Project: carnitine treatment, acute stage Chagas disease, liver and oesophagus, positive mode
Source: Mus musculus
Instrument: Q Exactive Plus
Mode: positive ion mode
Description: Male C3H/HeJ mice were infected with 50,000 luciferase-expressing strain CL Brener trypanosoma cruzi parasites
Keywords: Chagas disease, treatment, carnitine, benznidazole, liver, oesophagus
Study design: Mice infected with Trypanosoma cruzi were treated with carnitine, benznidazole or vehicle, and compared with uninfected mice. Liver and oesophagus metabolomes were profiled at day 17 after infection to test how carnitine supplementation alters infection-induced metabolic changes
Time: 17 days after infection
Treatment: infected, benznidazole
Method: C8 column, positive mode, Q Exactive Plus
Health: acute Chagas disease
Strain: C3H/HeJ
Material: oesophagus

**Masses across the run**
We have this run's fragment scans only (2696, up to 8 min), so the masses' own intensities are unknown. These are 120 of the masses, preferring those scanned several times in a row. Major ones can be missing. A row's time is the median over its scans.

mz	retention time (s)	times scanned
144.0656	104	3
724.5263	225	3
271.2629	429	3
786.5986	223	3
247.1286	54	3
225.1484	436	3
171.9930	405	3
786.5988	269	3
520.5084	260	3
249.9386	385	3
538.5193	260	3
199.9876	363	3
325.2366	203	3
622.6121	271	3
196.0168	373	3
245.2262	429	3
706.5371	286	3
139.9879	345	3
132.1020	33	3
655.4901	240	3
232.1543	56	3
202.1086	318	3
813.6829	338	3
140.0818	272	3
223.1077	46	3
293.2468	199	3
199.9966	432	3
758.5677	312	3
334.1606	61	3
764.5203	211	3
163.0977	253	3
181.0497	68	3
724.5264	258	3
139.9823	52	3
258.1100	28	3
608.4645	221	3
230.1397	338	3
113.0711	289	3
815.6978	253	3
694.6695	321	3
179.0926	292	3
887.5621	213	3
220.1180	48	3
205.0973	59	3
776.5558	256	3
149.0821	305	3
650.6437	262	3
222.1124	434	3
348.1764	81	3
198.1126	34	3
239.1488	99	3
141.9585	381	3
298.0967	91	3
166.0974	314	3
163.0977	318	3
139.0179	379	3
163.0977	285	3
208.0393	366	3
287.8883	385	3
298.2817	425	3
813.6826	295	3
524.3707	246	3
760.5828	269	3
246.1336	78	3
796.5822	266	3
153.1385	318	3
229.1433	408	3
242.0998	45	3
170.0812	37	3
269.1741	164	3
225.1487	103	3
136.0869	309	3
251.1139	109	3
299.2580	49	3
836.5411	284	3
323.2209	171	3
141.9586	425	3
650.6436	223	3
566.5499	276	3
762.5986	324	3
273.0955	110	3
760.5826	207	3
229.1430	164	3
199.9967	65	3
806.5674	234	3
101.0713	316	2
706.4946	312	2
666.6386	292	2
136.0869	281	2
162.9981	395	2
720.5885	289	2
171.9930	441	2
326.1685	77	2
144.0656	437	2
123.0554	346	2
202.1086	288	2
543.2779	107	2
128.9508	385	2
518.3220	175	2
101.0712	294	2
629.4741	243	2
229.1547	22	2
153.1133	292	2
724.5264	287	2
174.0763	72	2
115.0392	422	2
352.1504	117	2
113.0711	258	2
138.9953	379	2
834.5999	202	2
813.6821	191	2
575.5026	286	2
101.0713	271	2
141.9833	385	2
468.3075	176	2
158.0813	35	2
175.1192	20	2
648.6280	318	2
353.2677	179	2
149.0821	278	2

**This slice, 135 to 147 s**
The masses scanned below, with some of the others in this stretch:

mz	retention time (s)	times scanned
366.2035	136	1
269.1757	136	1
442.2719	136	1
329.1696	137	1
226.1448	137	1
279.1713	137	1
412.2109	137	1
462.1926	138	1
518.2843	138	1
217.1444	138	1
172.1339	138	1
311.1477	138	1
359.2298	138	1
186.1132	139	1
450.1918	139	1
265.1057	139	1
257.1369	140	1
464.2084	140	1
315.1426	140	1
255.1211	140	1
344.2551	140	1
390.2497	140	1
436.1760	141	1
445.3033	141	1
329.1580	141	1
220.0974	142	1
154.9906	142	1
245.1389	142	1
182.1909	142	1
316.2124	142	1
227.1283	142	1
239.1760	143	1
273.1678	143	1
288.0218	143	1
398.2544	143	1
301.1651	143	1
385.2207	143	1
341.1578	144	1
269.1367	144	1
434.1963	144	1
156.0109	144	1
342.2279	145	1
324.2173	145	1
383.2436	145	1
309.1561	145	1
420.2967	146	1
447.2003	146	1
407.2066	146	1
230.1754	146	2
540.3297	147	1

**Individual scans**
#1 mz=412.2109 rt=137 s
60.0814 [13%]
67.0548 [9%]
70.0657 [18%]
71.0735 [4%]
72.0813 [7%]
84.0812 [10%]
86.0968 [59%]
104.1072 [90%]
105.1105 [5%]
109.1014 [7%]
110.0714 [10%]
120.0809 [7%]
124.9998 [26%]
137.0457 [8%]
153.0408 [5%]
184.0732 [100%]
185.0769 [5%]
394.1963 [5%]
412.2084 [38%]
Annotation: A weak lead: LPC 9:1;O, C17H34NO8P, [M+H]+.
Peak formulas, by exact mass: 412.2084: C17H35NO8P+ precursor | 184.0732: C5H15NO4P+ | 137.0457: C4H9O5+ | 124.9998: C2H6O4P+ | 120.0809: C8H10N+ | 109.1014: C8H13+ | 104.1072: C5H14NO+ | 86.0968: C5H12N+ | 84.0812: C5H10N+ | 72.0813: C4H10N+ | 70.0657: C4H8N+ | 67.0548: C5H7+ | 60.0814: C3H10N+

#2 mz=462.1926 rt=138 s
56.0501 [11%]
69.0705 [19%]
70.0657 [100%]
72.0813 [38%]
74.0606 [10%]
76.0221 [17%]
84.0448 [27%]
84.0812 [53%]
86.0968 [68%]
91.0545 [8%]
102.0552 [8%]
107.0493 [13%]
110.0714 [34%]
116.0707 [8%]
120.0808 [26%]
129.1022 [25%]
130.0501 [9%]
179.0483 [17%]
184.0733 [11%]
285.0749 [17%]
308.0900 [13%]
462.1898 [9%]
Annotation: Low-mass fragments fit 130.0501 C5H8NO3+, 120.0808 C8H10N+, 116.0707 C5H10NO2+, 110.0714 C5H8N3+, 107.0493 C7H7O+, 102.0552 C4H8NO2+, 91.0545 C7H7+, 86.0968 C5H12N+, 84.0812 C5H10N+, 84.0448 C4H6NO+, 74.0606 C3H8NO+, 72.0813 C4H10N+, 70.0657 C4H8N+, 69.0705 C5H9+, 56.0501 C3H6N+. No formula scored well. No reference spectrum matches.

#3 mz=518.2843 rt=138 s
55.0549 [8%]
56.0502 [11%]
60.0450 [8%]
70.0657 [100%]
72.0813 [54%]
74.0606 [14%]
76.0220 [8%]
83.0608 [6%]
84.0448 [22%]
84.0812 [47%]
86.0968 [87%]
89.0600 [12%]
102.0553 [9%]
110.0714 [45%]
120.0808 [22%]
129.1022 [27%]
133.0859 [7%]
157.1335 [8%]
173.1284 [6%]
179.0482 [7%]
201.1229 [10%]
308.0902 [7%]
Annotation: Low-mass fragments fit 120.0808 C8H10N+, 110.0714 C5H8N3+, 102.0553 C4H8NO2+, 89.0600 C4H9O2+, 86.0968 C5H12N+, 84.0812 C5H10N+, 84.0448 C4H6NO+, 83.0608 C4H7N2+, 74.0606 C3H8NO+, 72.0813 C4H10N+, 70.0657 C4H8N+, 60.0450 C2H6NO+, 56.0502 C3H6N+, 55.0549 C4H7+. Candidate ion formulas, none certain: C27H40N3O7+, score 0.09. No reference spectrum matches.

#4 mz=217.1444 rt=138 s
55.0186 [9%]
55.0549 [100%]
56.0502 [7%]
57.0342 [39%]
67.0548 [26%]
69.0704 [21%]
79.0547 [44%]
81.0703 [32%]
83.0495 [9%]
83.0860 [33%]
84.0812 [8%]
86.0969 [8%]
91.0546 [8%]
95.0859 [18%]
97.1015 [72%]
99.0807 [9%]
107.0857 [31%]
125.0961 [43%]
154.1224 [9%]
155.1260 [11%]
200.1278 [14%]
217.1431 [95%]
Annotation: Candidate ion formulas, none certain: C12H17N4+, score 0.77. Under C12H17N4+: assigned product ions: 107.0857 C8H11+, 97.1015 C7H13+, 95.0859 C7H11+, 91.0546 C7H7+, 86.0969 C5H12N+, 84.0812 C5H10N+, 83.0860 C6H11+, 81.0703 C6H9+, 79.0547 C6H7+, 69.0704 C5H9+, 67.0548 C5H7+, 56.0502 C3H6N+, 55.0549 C4H7+. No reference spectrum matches.

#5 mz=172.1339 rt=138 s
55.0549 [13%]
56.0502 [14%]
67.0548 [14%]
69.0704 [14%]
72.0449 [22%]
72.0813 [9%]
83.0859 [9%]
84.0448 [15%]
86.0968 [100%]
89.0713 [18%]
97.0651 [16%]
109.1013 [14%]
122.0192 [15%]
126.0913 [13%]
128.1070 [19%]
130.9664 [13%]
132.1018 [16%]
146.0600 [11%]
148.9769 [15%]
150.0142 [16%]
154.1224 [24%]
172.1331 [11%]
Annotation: Best ion formula, uncertain: C9H18NO2+.
Peak formulas, by exact mass: 172.1331: C9H18NO2+ precursor | 154.1224: C9H16NO+ (H2O lost) | 132.1018: C6H14NO2+ (C3H4 lost) | 128.1070: C7H14NO+ (C2H4O lost) | 126.0913: C7H12NO+ (C2H6O lost) | 109.1013: C8H13+ (CH5NO2 lost) | 97.0651: C6H9O+ (C3H9NO lost) | 86.0968: C5H12N+ (C4H6O2 lost) | 84.0448: C4H6NO+ (C5H12O lost) | 83.0859: C6H11+ (C3H7NO2 lost) | 72.0813: C4H10N+ (C5H8O2 lost) | 72.0449: C3H6NO+ (C6H12O lost) | 69.0704: C5H9+ (C4H9NO2 lost) | 67.0548: C5H7+ (C4H11NO2 lost) | 56.0502: C3H6N+ (C6H12O2 lost) | 55.0549: C4H7+ (C5H11NO2 lost)

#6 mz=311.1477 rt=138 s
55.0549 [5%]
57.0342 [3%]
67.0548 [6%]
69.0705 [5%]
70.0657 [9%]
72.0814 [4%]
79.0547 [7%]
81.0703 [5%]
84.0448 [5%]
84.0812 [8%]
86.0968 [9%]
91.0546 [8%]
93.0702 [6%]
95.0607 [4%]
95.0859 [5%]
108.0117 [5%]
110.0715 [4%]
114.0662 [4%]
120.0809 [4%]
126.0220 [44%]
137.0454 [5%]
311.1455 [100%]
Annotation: Low-mass fragments fit 120.0809 C8H10N+, 114.0662 C4H8N3O+, 110.0715 C5H8N3+, 95.0859 C7H11+, 95.0607 C5H7N2+, 93.0702 C7H9+, 91.0546 C7H7+, 86.0968 C5H12N+, 84.0812 C5H10N+, 84.0448 C4H6NO+, 81.0703 C6H9+, 79.0547 C6H7+, 72.0814 C4H10N+, 70.0657 C4H8N+, 69.0705 C5H9+, 67.0548 C5H7+, 57.0342 C3H5O+, 55.0549 C4H7+. No formula scored well. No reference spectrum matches.

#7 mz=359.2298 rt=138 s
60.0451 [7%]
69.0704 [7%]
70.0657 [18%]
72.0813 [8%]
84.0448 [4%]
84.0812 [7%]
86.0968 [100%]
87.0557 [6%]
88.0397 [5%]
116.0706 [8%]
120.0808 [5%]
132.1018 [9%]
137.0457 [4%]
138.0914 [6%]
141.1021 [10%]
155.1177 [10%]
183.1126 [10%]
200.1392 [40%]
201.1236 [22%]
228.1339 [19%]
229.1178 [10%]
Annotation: Tentatively Asn-Leu-Ile, CCC(C)C(NC(=O)C(CC(C)C)NC(=O)C(N)CC(N)=O)C(=O)O or a related isomer (C16H30N4O5, [M+H]+). Class: Polypeptides.
Peak formulas, by exact mass: 229.1178: C10H17N2O4+ (C6H14N2O lost) | 228.1339: C10H18N3O3+ (C6H13NO2 lost) | 201.1236: C9H17N2O3+ (C7H14N2O2 lost) | 200.1392: C9H18N3O2+ (C7H13NO3 lost) | 183.1126: C9H15N2O2+ (C7H16N2O3 lost) | 155.1177: C8H15N2O+ | 141.1021: C7H13N2O+ | 138.0914: C8H12NO+ | 137.0457: C5H5N4O+ | 132.1018: C6H14NO2+ | 120.0808: C8H10N+ | 116.0706: C5H10NO2+ | 88.0397: C3H6NO2+ | 87.0557: C3H7N2O+ | 86.0968: C5H12N+ | 84.0812: C5H10N+ | 84.0448: C4H6NO+ | 72.0813: C4H10N+ | 70.0657: C4H8N+ | 69.0704: C5H9+ | 60.0451: C2H6NO+

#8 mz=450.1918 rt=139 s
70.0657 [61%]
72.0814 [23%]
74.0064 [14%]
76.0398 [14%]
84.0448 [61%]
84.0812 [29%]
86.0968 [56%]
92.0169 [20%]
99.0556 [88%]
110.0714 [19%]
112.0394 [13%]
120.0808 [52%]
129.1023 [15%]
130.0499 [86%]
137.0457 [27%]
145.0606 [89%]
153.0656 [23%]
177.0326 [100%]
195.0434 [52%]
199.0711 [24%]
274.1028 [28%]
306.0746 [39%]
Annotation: Likely formula C18H31N3O8S ([M+H]+, ion C18H32N3O8S+). Class: Carboxylic acids and derivatives.
Peak formulas, by exact mass: 199.0711: C8H11N2O4+ | 195.0434: C5H11N2O4S+ | 177.0326: C5H9N2O3S+ | 153.0656: C7H9N2O2+ | 145.0606: C5H9N2O3+ | 137.0457: C4H9O5+ | 130.0499: C5H8NO3+ | 129.1023: C6H13N2O+ | 120.0808: C8H10N+ | 112.0394: C5H6NO2+ | 110.0714: C5H8N3+ | 99.0556: C4H7N2O+ | 92.0169: C2H6NOS+ | 86.0968: C5H12N+ | 84.0812: C5H10N+ | 84.0448: C4H6NO+ | 76.0398: C2H6NO2+ | 74.0064: C2H4NS+ | 72.0814: C4H10N+ | 70.0657: C4H8N+

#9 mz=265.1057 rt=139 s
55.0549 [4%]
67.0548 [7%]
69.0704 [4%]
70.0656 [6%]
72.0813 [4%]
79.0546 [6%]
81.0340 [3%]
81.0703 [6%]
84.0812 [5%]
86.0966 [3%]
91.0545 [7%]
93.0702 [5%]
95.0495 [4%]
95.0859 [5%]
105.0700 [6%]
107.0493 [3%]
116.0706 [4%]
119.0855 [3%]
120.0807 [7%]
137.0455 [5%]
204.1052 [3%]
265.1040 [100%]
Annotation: Low-mass fragments fit 120.0807 C8H10N+, 119.0855 C9H11+, 116.0706 C5H10NO2+, 107.0493 C7H7O+, 105.0700 C8H9+, 95.0859 C7H11+, 95.0495 C6H7O+, 93.0702 C7H9+, 91.0545 C7H7+, 86.0966 C5H12N+, 84.0812 C5H10N+, 81.0703 C6H9+, 81.0340 C5H5O+, 79.0546 C6H7+, 72.0813 C4H10N+, 70.0656 C4H8N+, 69.0704 C5H9+, 67.0548 C5H7+, 55.0549 C4H7+. No formula scored well. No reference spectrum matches.

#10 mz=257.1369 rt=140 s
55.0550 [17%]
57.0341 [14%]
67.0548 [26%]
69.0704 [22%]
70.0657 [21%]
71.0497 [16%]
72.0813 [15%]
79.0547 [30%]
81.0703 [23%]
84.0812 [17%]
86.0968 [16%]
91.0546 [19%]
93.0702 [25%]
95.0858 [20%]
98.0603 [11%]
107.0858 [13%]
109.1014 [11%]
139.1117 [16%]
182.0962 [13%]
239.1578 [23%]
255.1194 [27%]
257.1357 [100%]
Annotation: Precursor loses C6H10O5 to 95.0858. Low-mass fragments fit 109.1014 C8H13+, 107.0858 C8H11+, 98.0603 C5H8NO+, 95.0858 C7H11+, 93.0702 C7H9+, 91.0546 C7H7+, 86.0968 C5H12N+, 84.0812 C5H10N+, 81.0703 C6H9+, 79.0547 C6H7+, 72.0813 C4H10N+, 71.0497 C4H7O+, 70.0657 C4H8N+, 69.0704 C5H9+, 67.0548 C5H7+, 57.0341 C3H5O+, 55.0550 C4H7+. No formula scored well. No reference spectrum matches.

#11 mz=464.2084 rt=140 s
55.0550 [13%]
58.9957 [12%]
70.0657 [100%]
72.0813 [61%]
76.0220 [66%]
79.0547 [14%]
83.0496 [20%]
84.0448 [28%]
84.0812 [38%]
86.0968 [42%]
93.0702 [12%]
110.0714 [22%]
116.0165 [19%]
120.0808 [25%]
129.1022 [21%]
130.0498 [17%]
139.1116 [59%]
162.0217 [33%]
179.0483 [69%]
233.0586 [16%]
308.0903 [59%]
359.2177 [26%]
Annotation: Likely 4-hydroxynonenal glutathione, CCCCCC(O)C(CC=O)SCC(NC(=O)CCC(N)C(=O)O)C(=O)NCC(=O)O or a close isomer (C19H33N3O8S, [M+H]+). Class: Carboxylic acids and derivatives.
Peak formulas, by exact mass: 359.2177: C17H31N2O6+ (C2H3NO2S lost) | 162.0217: C5H8NO3S+ | 139.1116: C9H15O+ | 130.0498: C5H8NO3+ | 129.1022: C6H13N2O+ | 120.0808: C8H10N+ | 116.0165: C4H6NOS+ | 110.0714: C5H8N3+ | 93.0702: C7H9+ | 86.0968: C5H12N+ | 84.0812: C5H10N+ | 84.0448: C4H6NO+ | 83.0496: C5H7O+ | 79.0547: C6H7+ | 76.0220: C2H6NS+ | 72.0813: C4H10N+ | 70.0657: C4H8N+ | 58.9957: C2H3S+ | 55.0550: C4H7+

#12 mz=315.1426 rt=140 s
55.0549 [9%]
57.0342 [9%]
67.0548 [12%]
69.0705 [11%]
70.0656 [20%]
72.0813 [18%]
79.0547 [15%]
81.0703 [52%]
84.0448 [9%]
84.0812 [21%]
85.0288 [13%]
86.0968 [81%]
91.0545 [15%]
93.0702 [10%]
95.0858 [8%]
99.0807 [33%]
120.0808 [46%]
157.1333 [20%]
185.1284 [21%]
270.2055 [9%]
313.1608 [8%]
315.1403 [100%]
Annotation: Low-mass fragments fit 120.0808 C8H10N+, 99.0807 C6H11O+, 95.0858 C7H11+, 93.0702 C7H9+, 91.0545 C7H7+, 86.0968 C5H12N+, 85.0288 C4H5O2+, 84.0812 C5H10N+, 84.0448 C4H6NO+, 81.0703 C6H9+, 79.0547 C6H7+, 72.0813 C4H10N+, 70.0656 C4H8N+, 69.0705 C5H9+, 67.0548 C5H7+, 57.0342 C3H5O+, 55.0549 C4H7+. No formula scored well. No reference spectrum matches.

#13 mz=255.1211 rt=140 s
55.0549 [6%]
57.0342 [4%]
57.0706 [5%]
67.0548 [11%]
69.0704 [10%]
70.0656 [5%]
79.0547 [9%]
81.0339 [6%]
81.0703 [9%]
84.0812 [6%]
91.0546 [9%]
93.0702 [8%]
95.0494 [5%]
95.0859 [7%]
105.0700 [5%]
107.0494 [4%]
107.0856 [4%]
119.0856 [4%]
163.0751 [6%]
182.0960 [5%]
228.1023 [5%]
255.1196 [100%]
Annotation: Low-mass fragments fit 119.0856 C9H11+, 107.0856 C8H11+, 107.0494 C7H7O+, 105.0700 C8H9+, 95.0859 C7H11+, 95.0494 C6H7O+, 93.0702 C7H9+, 91.0546 C7H7+, 84.0812 C5H10N+, 81.0703 C6H9+, 79.0547 C6H7+, 70.0656 C4H8N+, 69.0704 C5H9+, 67.0548 C5H7+, 57.0706 C4H9+, 57.0342 C3H5O+, 55.0549 C4H7+. No formula scored well. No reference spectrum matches.

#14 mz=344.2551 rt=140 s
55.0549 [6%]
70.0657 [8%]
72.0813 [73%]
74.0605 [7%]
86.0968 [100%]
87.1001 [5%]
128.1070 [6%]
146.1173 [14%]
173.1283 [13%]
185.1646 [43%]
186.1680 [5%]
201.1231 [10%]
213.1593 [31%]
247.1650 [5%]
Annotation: Likely formula C17H33N3O4 ([M+H]+, ion C17H34N3O4+). Class: Polypeptides.
Peak formulas, by exact mass: 247.1650: C11H23N2O4+ (C6H11N lost) | 213.1593: C11H21N2O2+ (C6H13NO2 lost) | 201.1231: C9H17N2O3+ (C8H17NO lost) | 185.1646: C10H21N2O+ (C7H13NO3 lost) | 173.1283: C8H17N2O2+ (C9H17NO2 lost) | 146.1173: C7H16NO2+ (C10H18N2O2 lost) | 128.1070: C7H14NO+ | 86.0968: C5H12N+ | 74.0605: C3H8NO+ | 72.0813: C4H10N+ | 70.0657: C4H8N+ | 55.0549: C4H7+
Possible structures for C17H33N3O4 [M+H]+ (probability): Val-Ile-Ile, CCC(C)C(NC(=O)C(NC(=O)C(N)C(C)C)C(C)CC)C(=O)O (0.06) | Val-Ile-Leu, CCC(C)C(NC(=O)C(N)C(C)C)C(=O)NC(CC(C)C)C(=O)O (0.04) | Val-Leu-Ile, CCC(C)C(NC(=O)C(CC(C)C)NC(=O)C(N)C(C)C)C(=O)O (0.03) | other (0.87)

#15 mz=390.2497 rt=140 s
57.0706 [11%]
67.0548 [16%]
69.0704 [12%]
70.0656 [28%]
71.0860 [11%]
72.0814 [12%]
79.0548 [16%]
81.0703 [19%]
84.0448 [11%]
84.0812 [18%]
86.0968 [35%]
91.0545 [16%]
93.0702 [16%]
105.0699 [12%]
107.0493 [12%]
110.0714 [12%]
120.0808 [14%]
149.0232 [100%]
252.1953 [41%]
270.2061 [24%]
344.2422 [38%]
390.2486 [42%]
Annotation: Low-mass fragments fit 120.0808 C8H10N+, 110.0714 C5H8N3+, 107.0493 C7H7O+, 105.0699 C8H9+, 93.0702 C7H9+, 91.0545 C7H7+, 86.0968 C5H12N+, 84.0812 C5H10N+, 84.0448 C4H6NO+, 81.0703 C6H9+, 79.0548 C6H7+, 72.0814 C4H10N+, 71.0860 C5H11+, 70.0656 C4H8N+, 69.0704 C5H9+, 67.0548 C5H7+, 57.0706 C4H9+. No formula scored well. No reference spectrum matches.

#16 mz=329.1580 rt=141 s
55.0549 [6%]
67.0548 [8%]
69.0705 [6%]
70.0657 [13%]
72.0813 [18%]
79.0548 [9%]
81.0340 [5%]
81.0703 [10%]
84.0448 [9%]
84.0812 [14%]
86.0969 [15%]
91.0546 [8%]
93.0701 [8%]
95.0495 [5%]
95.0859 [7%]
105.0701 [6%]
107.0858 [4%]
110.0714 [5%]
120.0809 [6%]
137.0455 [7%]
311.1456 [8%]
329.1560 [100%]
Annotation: Low-mass fragments fit 120.0809 C8H10N+, 110.0714 C5H8N3+, 107.0858 C8H11+, 105.0701 C8H9+, 95.0859 C7H11+, 95.0495 C6H7O+, 93.0701 C7H9+, 91.0546 C7H7+, 86.0969 C5H12N+, 84.0812 C5H10N+, 84.0448 C4H6NO+, 81.0703 C6H9+, 81.0340 C5H5O+, 79.0548 C6H7+, 72.0813 C4H10N+, 70.0657 C4H8N+, 69.0705 C5H9+, 67.0548 C5H7+, 55.0549 C4H7+. No formula scored well. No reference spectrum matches.

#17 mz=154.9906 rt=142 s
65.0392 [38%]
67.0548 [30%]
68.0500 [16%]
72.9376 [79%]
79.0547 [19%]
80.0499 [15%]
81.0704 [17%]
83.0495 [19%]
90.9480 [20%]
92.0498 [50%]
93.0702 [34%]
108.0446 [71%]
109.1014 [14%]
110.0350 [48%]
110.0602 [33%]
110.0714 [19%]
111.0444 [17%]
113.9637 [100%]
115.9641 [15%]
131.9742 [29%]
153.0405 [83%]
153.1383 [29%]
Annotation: Probably not a sample metabolite as such: iron adduct ion, FeC4H7N2O+. This scan alone may not settle the call.

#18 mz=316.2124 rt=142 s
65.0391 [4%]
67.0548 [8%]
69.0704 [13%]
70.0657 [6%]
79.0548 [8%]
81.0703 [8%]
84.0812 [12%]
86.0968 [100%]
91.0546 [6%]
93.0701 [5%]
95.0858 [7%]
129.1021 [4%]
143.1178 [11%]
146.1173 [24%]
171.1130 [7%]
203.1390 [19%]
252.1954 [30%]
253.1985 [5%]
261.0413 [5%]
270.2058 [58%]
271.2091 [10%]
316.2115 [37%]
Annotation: Likely formula C16H29NO5 ([M+H]+, ion C16H30NO5+).
Peak formulas, by exact mass: 316.2115: C16H30NO5+ precursor | 270.2058: C15H28NO3+ (CH2O2 lost) | 252.1954: C15H26NO2+ (CH2O2 + H2O lost) | 146.1173: C7H16NO2+ (C9H14O3 lost) | 95.0858: C7H11+ | 93.0701: C7H9+ | 91.0546: C7H7+ | 86.0968: C5H12N+ | 84.0812: C5H10N+ | 81.0703: C6H9+ | 79.0548: C6H7+ | 70.0657: C4H8N+ | 69.0704: C5H9+ | 67.0548: C5H7+ | 65.0391: C5H5+

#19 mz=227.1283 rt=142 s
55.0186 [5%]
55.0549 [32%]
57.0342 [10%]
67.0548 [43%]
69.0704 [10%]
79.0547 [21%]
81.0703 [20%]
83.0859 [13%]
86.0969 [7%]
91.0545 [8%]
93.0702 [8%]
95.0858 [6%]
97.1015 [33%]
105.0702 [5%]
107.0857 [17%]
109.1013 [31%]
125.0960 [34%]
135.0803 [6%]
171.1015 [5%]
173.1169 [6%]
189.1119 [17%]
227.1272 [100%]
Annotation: Precursor loses C5H8O4 to 95.0858, C6H10O4 to 81.0703. Low-mass fragments fit 109.1013 C8H13+, 107.0857 C8H11+, 105.0702 C8H9+, 97.1015 C7H13+, 95.0858 C7H11+, 93.0702 C7H9+, 91.0545 C7H7+, 86.0969 C5H12N+, 83.0859 C6H11+, 81.0703 C6H9+, 79.0547 C6H7+, 69.0704 C5H9+, 67.0548 C5H7+, 57.0342 C3H5O+, 55.0549 C4H7+, 55.0186 C3H3O+. No formula scored well. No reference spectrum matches.

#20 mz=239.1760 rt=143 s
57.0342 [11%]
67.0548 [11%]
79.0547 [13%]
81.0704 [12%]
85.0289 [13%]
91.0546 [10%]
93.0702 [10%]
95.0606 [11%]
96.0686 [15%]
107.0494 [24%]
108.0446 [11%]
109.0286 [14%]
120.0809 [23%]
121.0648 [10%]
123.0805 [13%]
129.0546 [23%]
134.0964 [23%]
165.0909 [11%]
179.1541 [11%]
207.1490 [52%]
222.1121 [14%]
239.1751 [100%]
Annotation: Low-mass fragments fit 134.0964 C9H12N+, 123.0805 C8H11O+, 121.0648 C8H9O+, 120.0809 C8H10N+, 109.0286 C6H5O2+, 108.0446 C6H6NO+, 107.0494 C7H7O+, 95.0606 C5H7N2+, 93.0702 C7H9+, 91.0546 C7H7+, 85.0289 C4H5O2+, 81.0704 C6H9+, 79.0547 C6H7+, 67.0548 C5H7+, 57.0342 C3H5O+. Candidate ion formulas, none certain: C13H23N2O2+, score 0.11. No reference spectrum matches.

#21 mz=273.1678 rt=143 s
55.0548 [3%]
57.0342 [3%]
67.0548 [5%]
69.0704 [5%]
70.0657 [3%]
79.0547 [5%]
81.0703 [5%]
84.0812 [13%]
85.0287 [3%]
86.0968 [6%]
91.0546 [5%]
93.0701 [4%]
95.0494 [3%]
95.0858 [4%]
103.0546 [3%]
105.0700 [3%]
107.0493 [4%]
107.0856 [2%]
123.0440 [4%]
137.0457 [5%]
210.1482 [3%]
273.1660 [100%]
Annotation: Low-mass fragments fit 107.0856 C8H11+, 105.0700 C8H9+, 103.0546 C8H7+, 95.0858 C7H11+, 93.0701 C7H9+, 91.0546 C7H7+, 86.0968 C5H12N+, 84.0812 C5H10N+, 81.0703 C6H9+, 79.0547 C6H7+, 70.0657 C4H8N+, 69.0704 C5H9+, 67.0548 C5H7+, 57.0342 C3H5O+, 55.0548 C4H7+. No formula scored well. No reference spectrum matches.

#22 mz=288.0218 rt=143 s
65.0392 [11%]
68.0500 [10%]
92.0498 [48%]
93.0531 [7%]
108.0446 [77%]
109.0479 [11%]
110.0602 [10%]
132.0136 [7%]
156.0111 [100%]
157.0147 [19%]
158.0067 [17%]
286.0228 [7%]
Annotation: Low-mass fragments fit 108.0446 C6H6NO+, 68.0500 C4H6N+, 65.0392 C5H5+. No formula scored well. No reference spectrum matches.

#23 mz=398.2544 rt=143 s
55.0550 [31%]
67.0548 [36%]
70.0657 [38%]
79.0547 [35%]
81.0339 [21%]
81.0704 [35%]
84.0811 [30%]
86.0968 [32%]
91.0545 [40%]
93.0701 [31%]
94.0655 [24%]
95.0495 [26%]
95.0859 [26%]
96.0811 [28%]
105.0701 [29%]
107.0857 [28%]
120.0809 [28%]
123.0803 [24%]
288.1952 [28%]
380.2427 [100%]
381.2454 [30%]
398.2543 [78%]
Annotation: Best ion formula, uncertain: C21H36NO6+.
Peak formulas, by exact mass: 398.2543: C21H36NO6+ precursor | 380.2427: C21H34NO5+ (H2O lost) | 288.1952: C18H26NO2+ | 123.0803: C8H11O+ | 120.0809: C8H10N+ | 107.0857: C8H11+ | 105.0701: C8H9+ | 96.0811: C6H10N+ | 95.0859: C7H11+ | 95.0495: C6H7O+ | 94.0655: C6H8N+ | 93.0701: C7H9+ | 91.0545: C7H7+ | 86.0968: C5H12N+ | 84.0811: C5H10N+ | 81.0704: C6H9+ | 81.0339: C5H5O+ | 79.0547: C6H7+ | 70.0657: C4H8N+ | 67.0548: C5H7+ | 55.0550: C4H7+

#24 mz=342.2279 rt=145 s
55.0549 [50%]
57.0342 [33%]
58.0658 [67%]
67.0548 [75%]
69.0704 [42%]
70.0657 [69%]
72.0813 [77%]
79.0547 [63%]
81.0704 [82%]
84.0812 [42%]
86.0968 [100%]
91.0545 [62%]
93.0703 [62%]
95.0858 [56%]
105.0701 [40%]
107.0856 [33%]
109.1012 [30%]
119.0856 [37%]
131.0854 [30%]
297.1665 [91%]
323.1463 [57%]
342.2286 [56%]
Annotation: Best ion formula, uncertain: C18H32NO5+. This ion alone may not settle the call.
Peak formulas, by exact mass: 342.2286: C18H32NO5+ precursor | 131.0854: C10H11+ | 119.0856: C9H11+ | 109.1012: C8H13+ | 107.0856: C8H11+ | 105.0701: C8H9+ | 95.0858: C7H11+ | 93.0703: C7H9+ | 91.0545: C7H7+ | 86.0968: C5H12N+ | 84.0812: C5H10N+ | 81.0704: C6H9+ | 79.0547: C6H7+ | 72.0813: C4H10N+ | 70.0657: C4H8N+ | 69.0704: C5H9+ | 67.0548: C5H7+ | 58.0658: C3H8N+ | 57.0342: C3H5O+ | 55.0549: C4H7+

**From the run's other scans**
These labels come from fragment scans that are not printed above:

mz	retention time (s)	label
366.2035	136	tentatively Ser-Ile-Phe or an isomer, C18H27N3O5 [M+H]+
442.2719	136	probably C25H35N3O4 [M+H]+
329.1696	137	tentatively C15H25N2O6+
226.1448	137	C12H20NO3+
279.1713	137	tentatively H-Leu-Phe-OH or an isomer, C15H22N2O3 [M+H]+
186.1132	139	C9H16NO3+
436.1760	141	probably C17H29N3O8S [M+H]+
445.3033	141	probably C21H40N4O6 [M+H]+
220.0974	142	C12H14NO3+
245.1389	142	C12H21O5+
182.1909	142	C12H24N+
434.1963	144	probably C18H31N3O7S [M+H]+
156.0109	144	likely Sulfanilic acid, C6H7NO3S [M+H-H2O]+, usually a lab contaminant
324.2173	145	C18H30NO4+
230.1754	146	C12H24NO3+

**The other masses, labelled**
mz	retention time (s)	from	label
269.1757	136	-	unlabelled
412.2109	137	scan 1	tentatively LPC 9:1;O, C17H34NO8P [M+H]+
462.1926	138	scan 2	unlabelled
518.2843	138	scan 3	unlabelled
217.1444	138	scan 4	unlabelled
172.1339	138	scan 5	tentatively C9H18NO2+
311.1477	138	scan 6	unlabelled
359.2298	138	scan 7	tentatively Asn-Leu-Ile or an isomer, C16H30N4O5 [M+H]+
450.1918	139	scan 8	probably C18H31N3O8S [M+H]+
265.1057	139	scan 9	unlabelled
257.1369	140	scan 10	unlabelled
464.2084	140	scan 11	likely 4-hydroxynonenal glutathione or an isomer, C19H33N3O8S [M+H]+
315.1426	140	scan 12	unlabelled
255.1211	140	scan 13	unlabelled
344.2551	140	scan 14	probably C17H33N3O4 [M+H]+
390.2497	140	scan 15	unlabelled
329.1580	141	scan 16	unlabelled
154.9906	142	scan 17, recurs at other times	probably an iron adduct ion (perhaps background, or a peak's tail)
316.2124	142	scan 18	probably C16H29NO5 [M+H]+
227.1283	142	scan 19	unlabelled
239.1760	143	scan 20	unlabelled
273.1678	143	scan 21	unlabelled
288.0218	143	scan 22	unlabelled
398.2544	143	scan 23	tentatively C21H36NO6+
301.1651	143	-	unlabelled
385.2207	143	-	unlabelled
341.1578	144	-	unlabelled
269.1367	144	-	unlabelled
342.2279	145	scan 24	tentatively C18H32NO5+
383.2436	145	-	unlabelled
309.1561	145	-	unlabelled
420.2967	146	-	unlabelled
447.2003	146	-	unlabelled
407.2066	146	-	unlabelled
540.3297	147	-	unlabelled